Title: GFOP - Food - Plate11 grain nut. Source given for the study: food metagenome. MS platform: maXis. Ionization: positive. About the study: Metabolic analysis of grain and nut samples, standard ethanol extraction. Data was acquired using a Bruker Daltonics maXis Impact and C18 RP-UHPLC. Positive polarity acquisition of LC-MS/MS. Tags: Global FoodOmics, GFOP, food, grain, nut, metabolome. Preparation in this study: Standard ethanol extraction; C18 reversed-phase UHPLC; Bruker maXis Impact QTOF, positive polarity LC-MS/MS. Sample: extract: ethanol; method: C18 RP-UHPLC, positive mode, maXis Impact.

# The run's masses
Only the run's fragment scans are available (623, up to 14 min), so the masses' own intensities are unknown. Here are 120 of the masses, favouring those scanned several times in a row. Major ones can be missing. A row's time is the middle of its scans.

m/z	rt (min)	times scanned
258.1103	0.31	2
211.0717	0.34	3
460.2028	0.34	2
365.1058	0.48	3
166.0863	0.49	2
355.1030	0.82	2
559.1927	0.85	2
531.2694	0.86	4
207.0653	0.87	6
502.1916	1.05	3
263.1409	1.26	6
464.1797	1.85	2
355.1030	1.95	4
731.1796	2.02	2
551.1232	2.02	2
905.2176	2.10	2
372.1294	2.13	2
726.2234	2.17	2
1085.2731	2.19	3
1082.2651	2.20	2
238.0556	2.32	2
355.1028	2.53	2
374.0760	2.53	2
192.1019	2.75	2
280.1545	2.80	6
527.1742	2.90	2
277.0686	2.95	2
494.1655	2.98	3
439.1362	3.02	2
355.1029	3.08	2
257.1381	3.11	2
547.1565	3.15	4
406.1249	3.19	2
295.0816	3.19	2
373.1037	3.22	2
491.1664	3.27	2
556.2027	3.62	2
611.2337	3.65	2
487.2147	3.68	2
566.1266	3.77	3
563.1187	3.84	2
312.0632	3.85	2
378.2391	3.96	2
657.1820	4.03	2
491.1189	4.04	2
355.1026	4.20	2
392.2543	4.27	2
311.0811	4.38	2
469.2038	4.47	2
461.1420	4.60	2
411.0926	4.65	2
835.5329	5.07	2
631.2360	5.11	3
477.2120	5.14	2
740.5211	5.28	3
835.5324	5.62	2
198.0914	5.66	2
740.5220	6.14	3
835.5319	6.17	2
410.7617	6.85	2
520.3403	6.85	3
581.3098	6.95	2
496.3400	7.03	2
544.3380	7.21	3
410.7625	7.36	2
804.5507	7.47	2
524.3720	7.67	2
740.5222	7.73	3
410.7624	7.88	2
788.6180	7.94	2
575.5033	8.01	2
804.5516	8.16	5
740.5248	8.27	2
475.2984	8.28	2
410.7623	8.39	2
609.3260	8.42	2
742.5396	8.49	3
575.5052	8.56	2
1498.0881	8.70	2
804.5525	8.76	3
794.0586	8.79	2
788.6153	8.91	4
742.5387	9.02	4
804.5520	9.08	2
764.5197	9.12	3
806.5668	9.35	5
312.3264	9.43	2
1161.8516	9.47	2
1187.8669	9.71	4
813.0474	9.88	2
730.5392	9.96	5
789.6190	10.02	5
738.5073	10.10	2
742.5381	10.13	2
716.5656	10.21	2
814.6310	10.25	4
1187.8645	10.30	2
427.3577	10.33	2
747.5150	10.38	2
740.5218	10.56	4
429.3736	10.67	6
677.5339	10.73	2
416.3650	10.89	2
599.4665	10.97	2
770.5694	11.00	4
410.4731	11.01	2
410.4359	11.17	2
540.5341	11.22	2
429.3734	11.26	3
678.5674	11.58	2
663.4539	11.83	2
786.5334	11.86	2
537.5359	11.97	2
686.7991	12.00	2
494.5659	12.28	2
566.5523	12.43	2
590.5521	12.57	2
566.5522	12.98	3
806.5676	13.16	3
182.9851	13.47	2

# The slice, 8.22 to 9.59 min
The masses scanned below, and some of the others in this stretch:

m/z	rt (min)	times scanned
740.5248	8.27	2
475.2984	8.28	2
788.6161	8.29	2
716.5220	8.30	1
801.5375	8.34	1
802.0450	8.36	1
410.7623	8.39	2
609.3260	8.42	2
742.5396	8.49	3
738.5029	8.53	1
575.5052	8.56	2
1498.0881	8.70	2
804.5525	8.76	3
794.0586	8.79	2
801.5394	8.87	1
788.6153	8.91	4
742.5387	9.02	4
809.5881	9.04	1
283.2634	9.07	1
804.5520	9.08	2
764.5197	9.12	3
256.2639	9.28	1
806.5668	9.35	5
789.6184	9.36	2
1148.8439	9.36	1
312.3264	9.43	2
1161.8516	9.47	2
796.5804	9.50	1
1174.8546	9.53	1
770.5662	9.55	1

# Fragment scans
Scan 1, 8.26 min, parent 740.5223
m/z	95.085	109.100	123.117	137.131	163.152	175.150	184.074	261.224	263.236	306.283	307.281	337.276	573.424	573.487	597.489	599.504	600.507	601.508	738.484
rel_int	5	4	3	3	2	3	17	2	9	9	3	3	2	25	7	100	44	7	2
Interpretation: Composition C41H75NO8P+; not identified further. (p = 1.00).
Assigned peaks: 599.504 = C39H67O4+ | 597.489 = C39H65O4+ | 573.487 = C37H65O4+ | 263.236 = C18H31O+ | 184.074 = C5H15NO4P+ | 95.085 = C7H11+

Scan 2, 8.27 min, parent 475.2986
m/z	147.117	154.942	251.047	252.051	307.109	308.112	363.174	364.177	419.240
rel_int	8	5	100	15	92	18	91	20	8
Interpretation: Likely formula C28H43O4P ([M+H]+, ion C28H44O4P+). (p = 0.90). Likely class: Organic phosphoric acids and derivatives.
Assigned peaks: 307.109 = C16H20O4P+ | 251.047 = C12H12O4P+ | 147.117 = C11H15+

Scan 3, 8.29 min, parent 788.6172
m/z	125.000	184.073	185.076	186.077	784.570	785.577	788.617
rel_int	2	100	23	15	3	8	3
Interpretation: phosphatidylcholine; PC 36:1; C44H86NO8P; [M+H]+. Only the total of carbons and double bonds is known.
Assigned peaks: 788.617 = C44H87NO8P+ (precursor) | 184.073 = C5H15NO4P+

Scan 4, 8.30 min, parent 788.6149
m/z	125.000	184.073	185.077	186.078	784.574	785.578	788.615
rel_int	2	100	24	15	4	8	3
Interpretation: phosphatidylcholine; PC 36:1; C44H86NO8P; [M+H]+.
Assigned peaks: 788.615 = C44H87NO8P+ (precursor) | 184.073 = C5H15NO4P+

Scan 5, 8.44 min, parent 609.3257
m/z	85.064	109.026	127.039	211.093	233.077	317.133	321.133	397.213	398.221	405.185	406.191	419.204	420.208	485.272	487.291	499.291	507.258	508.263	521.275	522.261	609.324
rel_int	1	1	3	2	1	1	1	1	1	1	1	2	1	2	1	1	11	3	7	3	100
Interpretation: By mass alone: 127.039 C6H7O3+, 85.064 C5H9O+. Formula: undetermined. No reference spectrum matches.

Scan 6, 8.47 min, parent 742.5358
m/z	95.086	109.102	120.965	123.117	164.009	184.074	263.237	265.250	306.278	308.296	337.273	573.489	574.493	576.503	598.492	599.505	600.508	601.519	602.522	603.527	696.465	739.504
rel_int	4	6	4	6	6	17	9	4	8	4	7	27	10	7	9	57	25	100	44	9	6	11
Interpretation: Composition C41H77NO8P+; not identified further. (p = 0.99).
Assigned peaks: 601.519 = C39H69O4+ | 599.505 = C39H67O4+ | 573.489 = C37H65O4+ | 337.273 = C21H37O3+ | 308.296 = C20H38NO+ | 306.278 = C20H36NO+ | 263.237 = C18H31O+ | 184.074 = C5H15NO4P+ | 123.117 = C9H15+ | 95.086 = C7H11+

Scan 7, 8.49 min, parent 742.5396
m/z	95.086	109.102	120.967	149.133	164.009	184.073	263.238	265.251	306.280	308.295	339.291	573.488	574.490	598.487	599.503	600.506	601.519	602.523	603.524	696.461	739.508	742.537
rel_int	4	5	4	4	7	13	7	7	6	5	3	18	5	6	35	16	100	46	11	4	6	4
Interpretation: Composition C41H77NO8P+; not identified further. (p = 0.99).
Assigned peaks: 742.537 = C41H77NO8P+ (precursor) | 601.519 = C39H69O4+ | 599.503 = C39H67O4+ | 573.488 = C37H65O4+ | 308.295 = C20H38NO+ | 306.280 = C20H36NO+ | 184.073 = C5H15NO4P+ | 109.102 = C8H13+

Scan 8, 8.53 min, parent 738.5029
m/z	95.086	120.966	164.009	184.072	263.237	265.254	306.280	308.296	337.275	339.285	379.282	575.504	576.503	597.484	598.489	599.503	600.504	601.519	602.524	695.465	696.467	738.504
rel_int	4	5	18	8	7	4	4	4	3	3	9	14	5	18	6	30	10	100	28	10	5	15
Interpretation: Tentative composition C39H74NNaO8P+. (p = 0.86).
Assigned peaks: 738.504 = C39H74NNaO8P+ (precursor) | 695.465 = C37H69NaO8P+ | 599.503 = C37H68NaO4+ | 597.484 = C37H66NaO4+ | 575.504 = C37H67O4+ | 379.282 = C21H40NaO4+ | 308.296 = C20H38NO+ | 306.280 = C20H36NO+ | 265.254 = C18H33O+ | 263.237 = C18H31O+ | 164.009 = C2H8NNaO4P+

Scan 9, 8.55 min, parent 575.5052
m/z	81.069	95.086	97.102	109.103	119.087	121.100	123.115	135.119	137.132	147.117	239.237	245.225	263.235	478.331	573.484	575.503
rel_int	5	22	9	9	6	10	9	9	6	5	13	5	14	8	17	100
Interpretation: Tentative composition C37H67O4+. The call may need more than this one scan.

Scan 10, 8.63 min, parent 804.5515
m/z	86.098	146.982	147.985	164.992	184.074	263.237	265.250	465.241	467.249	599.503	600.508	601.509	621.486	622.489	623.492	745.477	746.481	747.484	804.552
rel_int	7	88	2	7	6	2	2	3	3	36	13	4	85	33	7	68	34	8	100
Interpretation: Likely formula C44H80NO8P ([M+Na]+, ion C44H80NNaO8P+). (p = 0.82).
Assigned peaks: 804.552 = C44H80NNaO8P+ (precursor) | 745.477 = C41H71NaO8P+ | 164.992 = C2H7NaO5P+ | 146.982 = C2H5NaO4P+

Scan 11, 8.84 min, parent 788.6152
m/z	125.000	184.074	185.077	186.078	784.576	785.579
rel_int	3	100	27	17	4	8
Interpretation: Level 3: PC 36:1 | C44H86NO8P | [M+H]+. Sum composition; the individual chains are not resolved.
Assigned peaks: 184.074 = C5H15NO4P+

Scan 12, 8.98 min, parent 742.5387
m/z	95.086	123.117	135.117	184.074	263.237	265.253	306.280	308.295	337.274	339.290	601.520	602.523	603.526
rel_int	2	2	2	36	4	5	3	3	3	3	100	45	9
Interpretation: Composition C41H77NO8P+; not identified further. (p = 0.99). Likely class: Glycerophospholipids.
Assigned peaks: 601.520 = C39H69O4+ | 265.253 = C18H33O+ | 263.237 = C18H31O+ | 184.074 = C5H15NO4P+

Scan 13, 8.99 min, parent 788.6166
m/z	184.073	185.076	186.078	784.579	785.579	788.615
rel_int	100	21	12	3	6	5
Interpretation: Lipid: PC 36:1 (C44H86NO8P, [M+H]+). Sum composition; the individual chains are not resolved.
Assigned peaks: 788.615 = C44H87NO8P+ (precursor) | 184.073 = C5H15NO4P+

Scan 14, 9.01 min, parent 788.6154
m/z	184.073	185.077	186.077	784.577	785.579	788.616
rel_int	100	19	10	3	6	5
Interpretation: [M+H]+ of PC 36:1, C44H86NO8P (rule-based lipid annotation). Sum composition; the individual chains are not resolved.
Assigned peaks: 788.616 = C44H87NO8P+ (precursor) | 184.073 = C5H15NO4P+

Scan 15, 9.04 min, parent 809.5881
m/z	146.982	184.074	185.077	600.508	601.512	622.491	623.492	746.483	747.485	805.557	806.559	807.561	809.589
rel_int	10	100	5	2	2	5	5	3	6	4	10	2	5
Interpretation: Tentative composition C44H84NNaO8P+. What was isolated is the M+1 isotope of that ion. (p = 0.58)

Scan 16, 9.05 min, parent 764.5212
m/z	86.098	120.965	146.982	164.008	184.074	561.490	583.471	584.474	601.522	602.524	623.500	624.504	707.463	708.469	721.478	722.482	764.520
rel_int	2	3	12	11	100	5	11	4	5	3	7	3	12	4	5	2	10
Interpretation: Tentative composition C41H76NNaO8P+. (p = 0.58).
Assigned peaks: 764.520 = C41H76NNaO8P+ (precursor) | 721.478 = C39H71NaO8P+ | 707.463 = C38H69NaO8P+ | 623.500 = C39H68NaO4+ | 601.522 = C39H69O4+ | 164.008 = C2H8NNaO4P+ | 146.982 = C2H5NaO4P+

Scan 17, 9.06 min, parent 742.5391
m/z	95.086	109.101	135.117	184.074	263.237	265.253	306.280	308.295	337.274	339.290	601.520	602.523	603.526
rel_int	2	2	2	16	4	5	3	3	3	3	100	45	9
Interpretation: Composition C41H77NO8P+; not identified further. (p = 1.00).
Assigned peaks: 601.520 = C39H69O4+ | 265.253 = C18H33O+ | 263.237 = C18H31O+ | 184.074 = C5H15NO4P+

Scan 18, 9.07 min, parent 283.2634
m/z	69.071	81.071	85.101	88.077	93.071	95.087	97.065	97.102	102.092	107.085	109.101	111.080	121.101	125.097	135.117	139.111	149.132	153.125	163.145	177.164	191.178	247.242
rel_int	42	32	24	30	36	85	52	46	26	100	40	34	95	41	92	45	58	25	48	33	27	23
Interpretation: Likely formula C18H34O2 ([M+H]+, ion C18H35O2+). (p = 0.84).
Assigned peaks: 247.242 = C18H31+ | 149.132 = C11H17+ | 139.111 = C9H15O+ | 135.117 = C10H15+ | 125.097 = C8H13O+ | 121.101 = C9H13+ | 111.080 = C7H11O+ | 109.101 = C8H13+ | 107.085 = C8H11+ | 97.102 = C7H13+ | 97.065 = C6H9O+ | 93.071 = C7H9+ | 85.101 = C6H13+ | 81.071 = C6H9+

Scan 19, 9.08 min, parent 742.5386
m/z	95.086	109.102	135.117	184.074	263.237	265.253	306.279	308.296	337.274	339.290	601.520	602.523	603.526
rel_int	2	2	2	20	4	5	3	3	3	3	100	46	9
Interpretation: Composition C41H77NO8P+; not identified further. (p = 1.00).
Assigned peaks: 601.520 = C39H69O4+ | 265.253 = C18H33O+ | 263.237 = C18H31O+ | 184.074 = C5H15NO4P+

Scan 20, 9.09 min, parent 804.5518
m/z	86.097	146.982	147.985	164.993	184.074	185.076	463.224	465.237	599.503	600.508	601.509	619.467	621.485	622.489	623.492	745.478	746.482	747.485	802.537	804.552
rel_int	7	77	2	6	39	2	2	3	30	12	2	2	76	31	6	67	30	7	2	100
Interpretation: Likely formula C44H80NO8P ([M+Na]+, ion C44H80NNaO8P+). (p = 0.83).
Assigned peaks: 804.552 = C44H80NNaO8P+ (precursor) | 745.478 = C41H71NaO8P+ | 164.993 = C2H7NaO5P+ | 146.982 = C2H5NaO4P+ | 86.097 = C5H12N+

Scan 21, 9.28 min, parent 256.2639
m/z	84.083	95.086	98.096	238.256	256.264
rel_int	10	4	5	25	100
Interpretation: Composition C16H34NO+; not identified further. A better scan would help confirm this.

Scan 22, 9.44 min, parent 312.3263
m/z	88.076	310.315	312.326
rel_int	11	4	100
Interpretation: Likely formula C20H41NO ([M+H]+, ion C20H42NO+). (p = 0.82).
Structure candidates for C20H41NO [M+H]+, most likely first: 4-hexadecylmorpholine, CCCCCCCCCCCCCCCCN1CCOCC1 0.34 | something else 0.66
Assigned peaks: 312.326 = C20H42NO+ (precursor) | 88.076 = C4H10NO+

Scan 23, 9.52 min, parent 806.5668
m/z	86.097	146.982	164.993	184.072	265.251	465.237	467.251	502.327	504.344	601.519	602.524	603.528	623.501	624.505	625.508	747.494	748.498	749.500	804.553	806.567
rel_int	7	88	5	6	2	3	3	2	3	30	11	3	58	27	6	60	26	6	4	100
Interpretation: Tentative composition C44H82NNaO8P+. (p = 0.74).
Assigned peaks: 806.567 = C44H82NNaO8P+ (precursor) | 747.494 = C41H73NaO8P+ | 146.982 = C2H5NaO4P+ | 86.097 = C5H12N+

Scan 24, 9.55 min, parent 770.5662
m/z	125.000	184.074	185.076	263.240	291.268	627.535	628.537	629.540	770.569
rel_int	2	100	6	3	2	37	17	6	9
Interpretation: Tentative composition C43H81NO8P+. (p = 0.88). Likely class: Glycerophospholipids.
Assigned peaks: 770.569 = C43H81NO8P+ (precursor) | 627.535 = C41H71O4+ | 184.074 = C5H15NO4P+

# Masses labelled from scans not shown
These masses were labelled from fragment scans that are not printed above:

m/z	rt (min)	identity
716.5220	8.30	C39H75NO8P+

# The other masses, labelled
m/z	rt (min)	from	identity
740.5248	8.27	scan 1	C41H75NO8P+
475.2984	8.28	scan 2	probably C28H43O4P [M+H]+
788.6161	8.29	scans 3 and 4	PC 36:1, C44H86NO8P [M+H]+
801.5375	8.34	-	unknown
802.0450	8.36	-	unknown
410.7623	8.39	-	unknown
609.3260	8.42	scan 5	unknown
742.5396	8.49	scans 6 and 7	C41H77NO8P+
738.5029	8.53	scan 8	tentatively C39H74NNaO8P+
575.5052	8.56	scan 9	tentatively C37H67O4+
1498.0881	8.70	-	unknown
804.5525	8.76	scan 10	probably C44H80NO8P [M+Na]+
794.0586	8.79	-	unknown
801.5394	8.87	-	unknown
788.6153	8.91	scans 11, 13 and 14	PC 36:1, C44H86NO8P [M+H]+
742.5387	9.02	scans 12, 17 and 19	C41H77NO8P+
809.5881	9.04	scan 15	perhaps an isotope peak of C44H84NNaO8P+
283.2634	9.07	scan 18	probably C18H34O2 [M+H]+
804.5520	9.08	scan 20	probably C44H80NO8P [M+Na]+
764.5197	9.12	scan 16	tentatively C41H76NNaO8P+
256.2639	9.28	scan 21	probably C16H34NO+
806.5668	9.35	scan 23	tentatively C44H82NNaO8P+
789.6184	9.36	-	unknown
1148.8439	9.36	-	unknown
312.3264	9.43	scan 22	probably C20H41NO [M+H]+
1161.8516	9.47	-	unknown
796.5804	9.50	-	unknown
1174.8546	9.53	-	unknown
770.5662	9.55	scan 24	tentatively C43H81NO8P+